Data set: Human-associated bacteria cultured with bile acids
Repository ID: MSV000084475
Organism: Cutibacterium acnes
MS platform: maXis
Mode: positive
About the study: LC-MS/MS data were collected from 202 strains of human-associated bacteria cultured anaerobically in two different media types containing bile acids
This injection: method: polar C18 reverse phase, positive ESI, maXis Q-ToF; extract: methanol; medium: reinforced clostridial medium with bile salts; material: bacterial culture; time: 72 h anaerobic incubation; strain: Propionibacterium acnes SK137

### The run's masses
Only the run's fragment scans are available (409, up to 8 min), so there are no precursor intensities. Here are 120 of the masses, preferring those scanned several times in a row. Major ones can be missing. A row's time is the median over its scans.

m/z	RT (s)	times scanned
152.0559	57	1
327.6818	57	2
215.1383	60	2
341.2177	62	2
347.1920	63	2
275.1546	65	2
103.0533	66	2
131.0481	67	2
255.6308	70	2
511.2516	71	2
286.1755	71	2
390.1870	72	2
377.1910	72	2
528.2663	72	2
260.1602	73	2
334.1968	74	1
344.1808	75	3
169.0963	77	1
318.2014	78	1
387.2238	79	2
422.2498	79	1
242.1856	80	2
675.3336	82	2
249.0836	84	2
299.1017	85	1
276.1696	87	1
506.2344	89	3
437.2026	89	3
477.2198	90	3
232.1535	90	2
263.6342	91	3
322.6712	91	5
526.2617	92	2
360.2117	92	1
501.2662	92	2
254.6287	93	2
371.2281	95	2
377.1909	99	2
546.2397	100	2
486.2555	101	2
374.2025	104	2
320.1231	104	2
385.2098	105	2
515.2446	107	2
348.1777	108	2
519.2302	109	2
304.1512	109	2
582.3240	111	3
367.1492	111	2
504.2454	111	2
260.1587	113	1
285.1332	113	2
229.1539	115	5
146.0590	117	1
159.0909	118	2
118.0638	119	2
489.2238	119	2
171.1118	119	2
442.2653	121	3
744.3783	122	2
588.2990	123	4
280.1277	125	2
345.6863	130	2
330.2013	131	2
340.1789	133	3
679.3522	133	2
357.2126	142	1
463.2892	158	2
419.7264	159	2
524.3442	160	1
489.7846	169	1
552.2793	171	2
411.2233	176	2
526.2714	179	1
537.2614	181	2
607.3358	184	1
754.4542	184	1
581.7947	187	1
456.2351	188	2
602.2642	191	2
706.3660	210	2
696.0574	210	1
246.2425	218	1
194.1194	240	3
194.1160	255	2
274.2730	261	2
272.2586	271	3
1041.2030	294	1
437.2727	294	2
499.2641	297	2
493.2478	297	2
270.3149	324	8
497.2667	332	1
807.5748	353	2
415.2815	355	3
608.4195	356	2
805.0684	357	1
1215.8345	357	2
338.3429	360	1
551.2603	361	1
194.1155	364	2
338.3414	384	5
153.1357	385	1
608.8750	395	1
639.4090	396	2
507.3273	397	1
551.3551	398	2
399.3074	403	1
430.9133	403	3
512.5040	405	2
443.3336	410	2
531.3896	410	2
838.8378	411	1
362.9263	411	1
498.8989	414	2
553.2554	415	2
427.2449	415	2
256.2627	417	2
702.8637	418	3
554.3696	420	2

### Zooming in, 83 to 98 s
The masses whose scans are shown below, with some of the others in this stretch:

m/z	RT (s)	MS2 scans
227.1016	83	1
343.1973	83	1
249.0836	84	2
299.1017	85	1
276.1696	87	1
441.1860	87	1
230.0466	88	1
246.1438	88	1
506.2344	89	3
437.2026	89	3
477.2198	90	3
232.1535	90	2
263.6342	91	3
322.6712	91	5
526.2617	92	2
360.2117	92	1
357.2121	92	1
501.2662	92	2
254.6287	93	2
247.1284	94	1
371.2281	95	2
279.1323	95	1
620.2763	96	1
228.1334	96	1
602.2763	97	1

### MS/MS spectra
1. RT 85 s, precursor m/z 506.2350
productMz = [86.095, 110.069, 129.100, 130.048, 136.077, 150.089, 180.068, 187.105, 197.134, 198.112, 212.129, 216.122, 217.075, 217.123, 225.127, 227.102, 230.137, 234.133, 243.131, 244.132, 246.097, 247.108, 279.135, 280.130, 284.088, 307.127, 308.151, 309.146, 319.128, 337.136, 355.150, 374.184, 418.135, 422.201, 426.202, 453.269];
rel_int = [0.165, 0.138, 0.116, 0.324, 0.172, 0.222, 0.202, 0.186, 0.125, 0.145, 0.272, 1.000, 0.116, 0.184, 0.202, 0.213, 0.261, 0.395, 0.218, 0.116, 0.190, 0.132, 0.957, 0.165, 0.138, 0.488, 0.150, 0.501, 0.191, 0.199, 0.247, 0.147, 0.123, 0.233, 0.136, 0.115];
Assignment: Tentative composition C21H36N3O11+. This scan alone may not settle the call. Confidence 0.79.
Peaks:
- 180.068 = C12H8N2+•
- 198.112 = C10H16NO3+
- 212.129 = C11H18NO3+
- 216.122 = C10H18NO4+
- 217.075 = C15H9N2+
- 225.127 = C16H17O+
- 227.102 = C10H15N2O4+
- 234.133 = C10H20NO5+
- 244.132 = C15H18NO2+
- 246.097 = C10H16NO6+
- 247.108 = C13H15N2O3+
- 279.135 = C14H19N2O4+
- 280.130 = C13H18N3O4+
- 284.088 = C11H14N3O6+
- 308.151 = C16H22NO5+ loss of C5H14N2O6
- 309.146 = C15H21N2O5+ loss of C6H15NO6
- 319.128 = C13H21NO8+•
- 355.150 = C16H23N2O7+ loss of C5H13NO4
- 374.184 = C20H26N2O5+•
- 418.135 = C17H24NO11+ loss of C4H12N2
- 422.201 = C18H32NO10+ loss of C3H4N2O

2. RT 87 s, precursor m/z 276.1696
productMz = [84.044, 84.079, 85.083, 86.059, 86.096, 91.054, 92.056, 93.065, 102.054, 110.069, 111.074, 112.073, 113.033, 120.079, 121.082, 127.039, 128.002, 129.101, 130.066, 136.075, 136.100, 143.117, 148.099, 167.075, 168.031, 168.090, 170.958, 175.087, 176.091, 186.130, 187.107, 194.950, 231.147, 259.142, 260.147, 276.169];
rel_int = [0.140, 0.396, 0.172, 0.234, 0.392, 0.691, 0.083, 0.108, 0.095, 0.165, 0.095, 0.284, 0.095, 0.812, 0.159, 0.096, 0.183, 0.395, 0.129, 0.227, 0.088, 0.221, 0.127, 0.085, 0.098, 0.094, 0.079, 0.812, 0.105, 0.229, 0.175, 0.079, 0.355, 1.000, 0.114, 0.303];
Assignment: Tentative composition C15H22N3O2+. This scan alone may not settle the call.

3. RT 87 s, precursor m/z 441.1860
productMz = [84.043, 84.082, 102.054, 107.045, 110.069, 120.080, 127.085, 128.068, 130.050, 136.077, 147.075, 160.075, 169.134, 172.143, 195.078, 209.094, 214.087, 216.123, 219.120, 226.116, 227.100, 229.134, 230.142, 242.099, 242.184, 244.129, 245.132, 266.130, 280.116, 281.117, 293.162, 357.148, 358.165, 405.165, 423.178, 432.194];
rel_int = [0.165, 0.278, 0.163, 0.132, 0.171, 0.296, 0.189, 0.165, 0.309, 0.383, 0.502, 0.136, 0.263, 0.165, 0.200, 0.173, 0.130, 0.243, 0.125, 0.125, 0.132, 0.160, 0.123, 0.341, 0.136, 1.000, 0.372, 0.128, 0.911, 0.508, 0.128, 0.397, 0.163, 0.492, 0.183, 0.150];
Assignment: Likely formula C20H28N2O9 ([M+H]+, ion C20H29N2O9+). This scan alone may not settle the call. Confidence 0.83.
Peaks:
- 84.043 = C4H6NO+
- 107.045 = C2H7N2O3+
- 120.080 = C8H10N+
- 130.050 = C5H8NO3+
- 160.075 = C10H10NO+
- 169.134 = C9H17N2O+
- 214.087 = C13H12NO2+
- 216.123 = C10H18NO4+
- 229.134 = C14H17N2O+
- 230.142 = C14H18N2O+•
- 266.130 = C18H18O2+•
- 281.117 = C18H17O3+
- 293.162 = C16H23NO4+•
- 405.165 = C20H25N2O7+ loss of 2 H2O
- 423.178 = C20H27N2O8+ loss of H2O
Possible structures for C20H28N2O9 [M+H]+ (probability):
- 6% O=C(CNC(Cc1ccc(O)cc1)C(=O)N1CCCC1C(=O)O)C(O)C(O)C(O)CO (in silico)
- 5% O=C(O)C1CCCN1C(=O)C(Cc1ccc(O)cc1)NCC1(O)OC(CO)C(O)C1O (in silico)
- 89% something else

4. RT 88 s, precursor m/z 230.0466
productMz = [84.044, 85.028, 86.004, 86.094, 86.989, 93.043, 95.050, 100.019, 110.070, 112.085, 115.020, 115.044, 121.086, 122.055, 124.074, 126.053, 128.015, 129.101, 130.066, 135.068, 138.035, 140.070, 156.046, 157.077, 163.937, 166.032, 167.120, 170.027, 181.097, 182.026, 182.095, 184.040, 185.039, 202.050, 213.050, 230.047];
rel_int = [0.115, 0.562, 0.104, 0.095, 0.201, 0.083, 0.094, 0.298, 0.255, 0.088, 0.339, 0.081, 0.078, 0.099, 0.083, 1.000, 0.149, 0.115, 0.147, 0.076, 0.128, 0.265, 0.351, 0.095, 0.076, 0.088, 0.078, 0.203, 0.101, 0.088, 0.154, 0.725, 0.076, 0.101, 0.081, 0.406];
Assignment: Tentative composition C9H12NO4S+. This scan alone may not settle the call.

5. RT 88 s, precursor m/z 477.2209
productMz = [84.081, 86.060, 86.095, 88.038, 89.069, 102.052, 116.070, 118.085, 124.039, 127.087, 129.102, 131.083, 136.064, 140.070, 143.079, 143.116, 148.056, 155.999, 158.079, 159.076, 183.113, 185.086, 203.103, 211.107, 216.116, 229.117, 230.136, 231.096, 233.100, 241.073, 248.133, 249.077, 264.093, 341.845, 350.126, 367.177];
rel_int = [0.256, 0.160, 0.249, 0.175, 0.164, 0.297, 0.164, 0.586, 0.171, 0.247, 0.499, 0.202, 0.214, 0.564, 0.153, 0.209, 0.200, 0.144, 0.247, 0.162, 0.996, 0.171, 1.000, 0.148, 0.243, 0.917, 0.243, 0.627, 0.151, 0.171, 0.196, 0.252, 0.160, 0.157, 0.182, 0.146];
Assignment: Likely formula C19H32N4O10 ([M+H]+, ion C19H33N4O10+). This scan alone may not settle the call. Confidence 0.86.
Peaks:
- 84.081 = C5H10N+
- 86.060 = C4H8NO+
- 116.070 = C5H10NO2+
- 118.085 = C5H12NO2+
- 124.039 = C6H6NO2+
- 127.087 = C6H11N2O+
- 129.102 = C6H13N2O+
- 140.070 = C7H10NO2+
- 159.076 = C6H11N2O3+
- 183.113 = C9H15N2O2+
- 203.103 = C8H15N2O4+
- 211.107 = C10H15N2O3+
- 229.117 = C10H17N2O4+

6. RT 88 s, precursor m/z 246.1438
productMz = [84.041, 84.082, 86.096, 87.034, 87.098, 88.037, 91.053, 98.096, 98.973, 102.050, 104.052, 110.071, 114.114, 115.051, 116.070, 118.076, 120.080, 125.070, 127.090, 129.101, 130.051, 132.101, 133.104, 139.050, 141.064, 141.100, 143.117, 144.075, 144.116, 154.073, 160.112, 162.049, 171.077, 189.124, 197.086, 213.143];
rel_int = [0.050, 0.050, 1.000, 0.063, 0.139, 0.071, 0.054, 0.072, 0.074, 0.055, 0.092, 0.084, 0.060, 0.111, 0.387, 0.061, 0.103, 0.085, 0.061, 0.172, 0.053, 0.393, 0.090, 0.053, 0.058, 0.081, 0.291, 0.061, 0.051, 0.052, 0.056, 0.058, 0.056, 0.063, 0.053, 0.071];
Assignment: Likely formula C10H19N3O4 ([M+H]+, ion C10H20N3O4+). This scan alone may not settle the call. Confidence 0.92.
Peaks:
- 86.096 = C5H12N+ loss of C5H8N2O4
- 98.096 = C6H12N+ loss of C4H8N2O4
- 110.071 = C5H8N3+ loss of C5H12O4
- 115.051 = C4H7N2O2+ loss of C6H13NO2
- 116.070 = C5H10NO2+ loss of C5H10N2O2
- 120.080 = C8H10N+
- 143.117 = C7H15N2O+ loss of C3H5NO3
- 171.077 = C7H11N2O3+ loss of C3H9NO
- 189.124 = C8H17N2O3+ loss of C2H3NO
Possible structures for C10H19N3O4 [M+H]+ (probability):
- 25% Gly-Gly-Ile, CCC(C)C(NC(=O)CNC(=O)CN)C(=O)O
- 8% Gly-Gly-Leu, CC(C)CC(NC(=O)CNC(=O)CN)C(=O)O
- 67% something else

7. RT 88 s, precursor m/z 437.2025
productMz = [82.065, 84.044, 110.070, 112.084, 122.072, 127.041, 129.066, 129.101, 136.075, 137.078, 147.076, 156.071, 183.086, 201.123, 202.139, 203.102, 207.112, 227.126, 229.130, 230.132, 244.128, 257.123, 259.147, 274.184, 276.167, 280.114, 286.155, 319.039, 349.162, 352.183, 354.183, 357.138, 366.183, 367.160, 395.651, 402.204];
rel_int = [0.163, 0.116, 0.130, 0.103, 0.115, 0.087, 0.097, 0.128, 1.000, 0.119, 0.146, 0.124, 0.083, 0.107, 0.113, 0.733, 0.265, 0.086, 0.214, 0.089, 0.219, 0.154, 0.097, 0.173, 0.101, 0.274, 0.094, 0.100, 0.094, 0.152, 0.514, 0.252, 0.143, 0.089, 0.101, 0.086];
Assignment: Tentative composition C20H29N4O7+. This scan alone may not settle the call. Confidence 0.76.
Peaks:
- 82.065 = C5H8N+
- 84.044 = C4H6NO+
- 110.070 = C5H8N3+
- 129.066 = C5H9N2O2+
- 136.075 = C8H10NO+
- 147.076 = C5H11N2O3+
- 183.086 = C6H15O6+
- 201.123 = C9H17N2O3+
- 203.102 = C8H15N2O4+
- 207.112 = C11H15N2O2+
- 229.130 = C9H17N4O3+
- 257.123 = C10H17N4O4+ loss of C10H12O3
- 280.114 = C9H18N3O7+ loss of C11H11N
- 286.155 = C16H20N3O2+ loss of C4H9NO5
- 367.160 = C16H23N4O6+ loss of C4H6O

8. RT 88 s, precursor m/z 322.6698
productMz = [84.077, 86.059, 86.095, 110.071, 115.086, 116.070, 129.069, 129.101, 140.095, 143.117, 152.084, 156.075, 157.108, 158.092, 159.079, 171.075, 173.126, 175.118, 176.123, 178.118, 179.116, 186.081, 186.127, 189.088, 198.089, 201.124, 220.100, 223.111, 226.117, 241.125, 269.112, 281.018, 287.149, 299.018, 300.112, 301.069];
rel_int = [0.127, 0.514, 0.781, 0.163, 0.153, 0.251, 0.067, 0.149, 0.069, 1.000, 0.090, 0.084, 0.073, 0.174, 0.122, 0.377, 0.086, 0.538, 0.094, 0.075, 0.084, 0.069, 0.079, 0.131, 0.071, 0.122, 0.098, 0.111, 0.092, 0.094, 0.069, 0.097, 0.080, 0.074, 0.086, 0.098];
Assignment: Low-mass fragments fit 116.070 C5H10NO2+.

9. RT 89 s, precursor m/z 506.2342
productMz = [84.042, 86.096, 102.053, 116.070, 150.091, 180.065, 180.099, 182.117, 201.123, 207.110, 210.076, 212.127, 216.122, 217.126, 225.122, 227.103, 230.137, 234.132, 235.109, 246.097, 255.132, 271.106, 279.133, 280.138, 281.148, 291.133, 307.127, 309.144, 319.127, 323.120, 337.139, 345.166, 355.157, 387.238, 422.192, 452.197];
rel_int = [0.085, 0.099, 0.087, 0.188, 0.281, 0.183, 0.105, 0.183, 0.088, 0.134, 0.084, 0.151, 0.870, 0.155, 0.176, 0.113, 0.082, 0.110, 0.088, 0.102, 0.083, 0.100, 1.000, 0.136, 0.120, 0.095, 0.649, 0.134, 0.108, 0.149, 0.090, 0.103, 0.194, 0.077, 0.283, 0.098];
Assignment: Likely formula C21H35N3O11 ([M+H]+, ion C21H36N3O11+). Confidence 0.74.
Peaks:
- 86.096 = C5H12N+
- 116.070 = C5H10NO2+
- 150.091 = C9H12NO+
- 180.065 = C9H10NO3+
- 182.117 = C10H16NO2+
- 201.123 = C9H17N2O3+
- 210.076 = C10H12NO4+
- 212.127 = C11H18NO3+
- 216.122 = C10H18NO4+
- 225.122 = C11H17N2O3+
- 227.103 = C10H15N2O4+
- 246.097 = C10H16NO6+
- 255.132 = C12H19N2O4+
- 271.106 = C12H17NO6+•
- 279.133 = C14H19N2O4+
- 309.144 = C15H21N2O5+ loss of C6H15NO6
- 319.127 = C13H21NO8+•
- 345.166 = C15H25N2O7+ loss of C6H11NO4
- 387.238 = C20H35O7+ loss of CHN3O4
- 422.192 = C20H28N3O7+
Possible structures for C21H35N3O11 [M+H]+ (probability):
- 13% CC(C)C(NCC(=O)C(O)C(O)C(O)CO)C(=O)NC(CCC(=O)O)C(=O)N1CCCC1C(=O)O (in silico)
- 87% something else

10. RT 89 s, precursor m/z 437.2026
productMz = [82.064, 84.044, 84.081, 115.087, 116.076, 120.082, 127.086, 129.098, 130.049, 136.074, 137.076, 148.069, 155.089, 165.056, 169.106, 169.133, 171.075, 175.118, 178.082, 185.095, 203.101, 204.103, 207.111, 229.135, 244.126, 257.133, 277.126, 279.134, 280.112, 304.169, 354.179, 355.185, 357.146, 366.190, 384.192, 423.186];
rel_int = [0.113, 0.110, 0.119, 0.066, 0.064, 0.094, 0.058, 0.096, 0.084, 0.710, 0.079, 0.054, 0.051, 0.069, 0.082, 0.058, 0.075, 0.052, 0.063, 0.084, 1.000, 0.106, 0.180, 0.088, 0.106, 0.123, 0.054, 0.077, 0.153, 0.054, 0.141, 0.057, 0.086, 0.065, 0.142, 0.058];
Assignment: Tentative composition C20H29N4O7+. This scan alone may not settle the call. Confidence 0.77.
Peaks:
- 84.044 = C4H6NO+
- 84.081 = C5H10N+
- 115.087 = C5H11N2O+
- 127.086 = C6H11N2O+
- 136.074 = C6H8N4+•
- 169.133 = C9H17N2O+
- 171.075 = C7H11N2O3+
- 175.118 = C6H15N4O2+
- 178.082 = C5H12N3O4+
- 279.134 = C14H19N2O4+ loss of C6H10N2O3
- 280.112 = C9H18N3O7+ loss of C11H11N
- 357.146 = C19H21N2O5+
- 366.190 = C19H28NO6+ loss of CHN3O
- 423.186 = C19H27N4O7+ loss of CH2

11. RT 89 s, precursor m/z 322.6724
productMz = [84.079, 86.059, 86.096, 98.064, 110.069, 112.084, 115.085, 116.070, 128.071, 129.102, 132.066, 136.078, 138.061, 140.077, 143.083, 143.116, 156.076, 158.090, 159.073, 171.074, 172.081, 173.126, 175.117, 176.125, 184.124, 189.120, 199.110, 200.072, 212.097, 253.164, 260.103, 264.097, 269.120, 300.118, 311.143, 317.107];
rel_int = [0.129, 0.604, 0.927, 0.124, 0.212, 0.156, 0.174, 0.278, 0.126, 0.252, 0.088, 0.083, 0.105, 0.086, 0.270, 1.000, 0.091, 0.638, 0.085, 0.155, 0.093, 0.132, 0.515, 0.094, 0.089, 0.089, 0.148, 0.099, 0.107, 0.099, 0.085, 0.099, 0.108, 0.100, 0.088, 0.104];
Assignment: Low-mass fragments fit 116.070 C5H10NO2+, 86.096 C5H12N+. Often a marker: 86.096 (leucine or isoleucine immonium); isomers are possible.

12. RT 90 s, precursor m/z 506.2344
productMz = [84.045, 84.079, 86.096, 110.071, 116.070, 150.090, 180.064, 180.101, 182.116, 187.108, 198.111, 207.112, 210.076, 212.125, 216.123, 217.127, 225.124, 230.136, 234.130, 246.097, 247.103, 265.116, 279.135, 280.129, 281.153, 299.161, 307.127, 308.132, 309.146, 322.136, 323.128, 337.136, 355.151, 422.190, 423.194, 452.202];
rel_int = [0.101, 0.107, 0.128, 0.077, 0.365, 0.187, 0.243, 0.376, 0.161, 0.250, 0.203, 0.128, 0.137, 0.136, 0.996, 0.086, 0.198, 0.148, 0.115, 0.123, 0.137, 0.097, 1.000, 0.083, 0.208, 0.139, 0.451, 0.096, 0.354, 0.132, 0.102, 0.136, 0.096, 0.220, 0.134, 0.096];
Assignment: Likely formula C21H35N3O11 ([M+H]+, ion C21H36N3O11+). Confidence 0.74.
Peaks:
- 84.045 = C4H6NO+
- 86.096 = C5H12N+
- 110.071 = C5H8N3+
- 116.070 = C5H10NO2+
- 150.090 = C9H12NO+
- 180.101 = C10H14NO2+
- 187.108 = C8H15N2O3+
- 198.111 = C10H16NO3+
- 207.112 = C11H15N2O2+
- 210.076 = C10H12NO4+
- 212.125 = C6H18N3O5+
- 216.123 = C10H18NO4+
- 225.124 = C11H17N2O3+
- 246.097 = C10H16NO6+
- 279.135 = C14H19N2O4+
- 280.129 = C13H18N3O4+
- 281.153 = C19H21O2+
- 299.161 = C14H23N2O5+
- 309.146 = C15H21N2O5+ loss of C6H15NO6
- 355.151 = C16H23N2O7+ loss of C5H13NO4
- 422.190 = C20H28N3O7+
- 452.202 = C21H30N3O8+ loss of 3 H2O
Possible structures for C21H35N3O11 [M+H]+ (probability):
- 13% CC(C)C(NCC(=O)C(O)C(O)C(O)CO)C(=O)NC(CCC(=O)O)C(=O)N1CCCC1C(=O)O (in silico)
- 87% something else

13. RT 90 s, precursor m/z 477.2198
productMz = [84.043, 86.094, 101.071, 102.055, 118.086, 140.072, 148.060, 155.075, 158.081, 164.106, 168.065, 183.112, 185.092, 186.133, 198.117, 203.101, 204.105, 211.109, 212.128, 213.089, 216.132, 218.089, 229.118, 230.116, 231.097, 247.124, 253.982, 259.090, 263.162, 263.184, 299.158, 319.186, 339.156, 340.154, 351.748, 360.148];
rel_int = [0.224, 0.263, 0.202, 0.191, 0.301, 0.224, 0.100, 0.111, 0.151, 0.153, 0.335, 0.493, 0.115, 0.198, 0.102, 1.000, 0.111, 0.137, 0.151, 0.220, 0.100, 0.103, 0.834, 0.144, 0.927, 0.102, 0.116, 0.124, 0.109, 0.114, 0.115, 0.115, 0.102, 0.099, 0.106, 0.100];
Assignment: Likely formula C19H32N4O10 ([M+H]+, ion C19H33N4O10+). Confidence 0.93. Class: Polypeptides.
Peaks:
- 101.071 = C4H9N2O+
- 102.055 = C4H8NO2+
- 118.086 = C5H12NO2+
- 148.060 = C5H10NO4+
- 158.081 = C7H12NO3+
- 164.106 = C8H12N4+•
- 168.065 = C8H10NO3+
- 183.112 = C9H15N2O2+
- 185.092 = C8H13N2O3+
- 211.109 = C13H13N3+•
- 212.128 = C11H18NO3+
- 213.089 = C12H11N3O+•
- 229.118 = C10H17N2O4+
- 231.097 = C9H15N2O5+
- 247.124 = C17H15N2+
- 263.162 = C14H21N3O2+•
- 263.184 = C13H27O5+
- 319.186 = C14H27N2O6+ loss of C5H6N2O4
- 339.156 = C16H23N2O6+ loss of C3H10N2O4
Possible structures for C19H32N4O10 [M+H]+ (probability):
- 14% CC(C)C(NC(=O)C(CCC(=O)O)NC(=O)C(CCC(=O)O)NC(=O)C(N)C(C)O)C(=O)O (in silico)
- 86% something else

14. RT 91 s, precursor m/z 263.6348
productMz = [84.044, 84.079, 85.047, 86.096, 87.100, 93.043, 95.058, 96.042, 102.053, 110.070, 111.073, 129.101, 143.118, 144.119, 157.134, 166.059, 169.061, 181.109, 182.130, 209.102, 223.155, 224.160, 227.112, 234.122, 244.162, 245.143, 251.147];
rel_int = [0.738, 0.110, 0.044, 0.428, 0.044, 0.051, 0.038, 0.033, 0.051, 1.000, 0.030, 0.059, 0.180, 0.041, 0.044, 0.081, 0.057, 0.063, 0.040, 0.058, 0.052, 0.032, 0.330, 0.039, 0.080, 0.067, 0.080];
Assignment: Unassigned.

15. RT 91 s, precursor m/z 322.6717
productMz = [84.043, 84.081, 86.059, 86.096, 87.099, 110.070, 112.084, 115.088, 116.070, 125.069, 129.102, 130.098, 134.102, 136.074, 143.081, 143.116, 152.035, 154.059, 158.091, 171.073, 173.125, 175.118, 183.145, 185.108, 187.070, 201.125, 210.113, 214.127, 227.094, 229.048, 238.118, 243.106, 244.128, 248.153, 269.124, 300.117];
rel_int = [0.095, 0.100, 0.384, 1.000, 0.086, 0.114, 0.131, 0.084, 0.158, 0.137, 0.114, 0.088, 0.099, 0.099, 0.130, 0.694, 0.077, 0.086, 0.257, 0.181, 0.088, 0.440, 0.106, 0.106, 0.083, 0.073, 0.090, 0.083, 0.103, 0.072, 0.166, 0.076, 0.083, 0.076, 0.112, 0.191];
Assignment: Low-mass fragments fit 116.070 C5H10NO2+, 110.070 C5H8N3+, 86.096 C5H12N+, 84.081 C5H10N+. Often a marker: 86.096 (leucine or isoleucine immonium); isomers are possible.

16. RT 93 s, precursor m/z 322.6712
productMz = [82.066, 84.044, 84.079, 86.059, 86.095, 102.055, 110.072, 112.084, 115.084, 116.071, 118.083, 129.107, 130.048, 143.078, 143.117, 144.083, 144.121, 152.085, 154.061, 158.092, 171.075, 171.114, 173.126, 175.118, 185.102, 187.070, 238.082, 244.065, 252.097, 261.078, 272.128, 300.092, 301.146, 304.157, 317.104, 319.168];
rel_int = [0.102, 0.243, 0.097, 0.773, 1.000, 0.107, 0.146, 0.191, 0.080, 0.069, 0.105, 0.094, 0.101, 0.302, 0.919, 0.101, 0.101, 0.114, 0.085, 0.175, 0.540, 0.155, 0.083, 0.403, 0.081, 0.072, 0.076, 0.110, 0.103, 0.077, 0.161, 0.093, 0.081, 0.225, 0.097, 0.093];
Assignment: Low-mass fragments fit 116.071 C5H10NO2+, 102.055 C4H8NO2+, 86.095 C5H12N+, 86.059 C4H8NO+, 84.044 C4H6NO+, 82.066 C5H8N+. Often a marker: 86.095 (leucine or isoleucine immonium), 84.044 (glutamate or glutamine fragment); isomers are possible.

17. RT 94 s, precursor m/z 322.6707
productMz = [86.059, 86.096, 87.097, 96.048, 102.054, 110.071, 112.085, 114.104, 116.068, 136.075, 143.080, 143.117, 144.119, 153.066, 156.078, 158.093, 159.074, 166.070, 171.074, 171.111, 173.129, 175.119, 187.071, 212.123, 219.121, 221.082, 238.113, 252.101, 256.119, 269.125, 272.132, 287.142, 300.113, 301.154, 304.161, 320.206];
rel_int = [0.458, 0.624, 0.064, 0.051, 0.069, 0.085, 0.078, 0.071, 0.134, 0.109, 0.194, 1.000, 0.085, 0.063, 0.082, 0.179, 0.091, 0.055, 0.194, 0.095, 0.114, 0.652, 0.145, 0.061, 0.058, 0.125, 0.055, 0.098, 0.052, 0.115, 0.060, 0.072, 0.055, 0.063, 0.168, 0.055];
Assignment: Low-mass fragments fit 110.071 C5H8N3+, 102.054 C4H8NO2+, 86.096 C5H12N+. Often a marker: 86.096 (leucine or isoleucine immonium); isomers are possible.

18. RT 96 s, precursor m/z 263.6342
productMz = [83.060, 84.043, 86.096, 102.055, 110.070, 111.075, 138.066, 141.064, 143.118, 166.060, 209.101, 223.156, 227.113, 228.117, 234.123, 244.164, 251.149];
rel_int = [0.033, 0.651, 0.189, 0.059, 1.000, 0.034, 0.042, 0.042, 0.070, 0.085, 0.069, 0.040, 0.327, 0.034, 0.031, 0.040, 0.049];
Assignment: Unknown.

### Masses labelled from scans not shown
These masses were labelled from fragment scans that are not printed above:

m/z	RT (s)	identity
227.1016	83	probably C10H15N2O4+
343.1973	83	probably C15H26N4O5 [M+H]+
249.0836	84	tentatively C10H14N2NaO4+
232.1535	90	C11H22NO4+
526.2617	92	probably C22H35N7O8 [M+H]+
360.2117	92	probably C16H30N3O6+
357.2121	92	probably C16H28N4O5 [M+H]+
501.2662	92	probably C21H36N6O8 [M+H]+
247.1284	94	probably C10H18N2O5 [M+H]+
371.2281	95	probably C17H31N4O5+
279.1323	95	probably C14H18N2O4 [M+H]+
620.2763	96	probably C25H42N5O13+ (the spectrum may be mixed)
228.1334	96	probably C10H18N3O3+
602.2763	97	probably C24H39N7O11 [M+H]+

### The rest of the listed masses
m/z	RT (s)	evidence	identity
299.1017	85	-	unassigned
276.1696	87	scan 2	tentatively C15H22N3O2+
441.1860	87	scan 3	probably C20H28N2O9 [M+H]+
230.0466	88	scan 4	tentatively C9H12NO4S+
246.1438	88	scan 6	probably C10H19N3O4 [M+H]+
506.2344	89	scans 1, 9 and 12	probably C21H35N3O11 [M+H]+
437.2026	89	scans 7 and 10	tentatively C20H29N4O7+
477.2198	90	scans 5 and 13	probably C19H32N4O10 [M+H]+
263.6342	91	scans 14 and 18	unassigned
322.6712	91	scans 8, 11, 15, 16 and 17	unassigned
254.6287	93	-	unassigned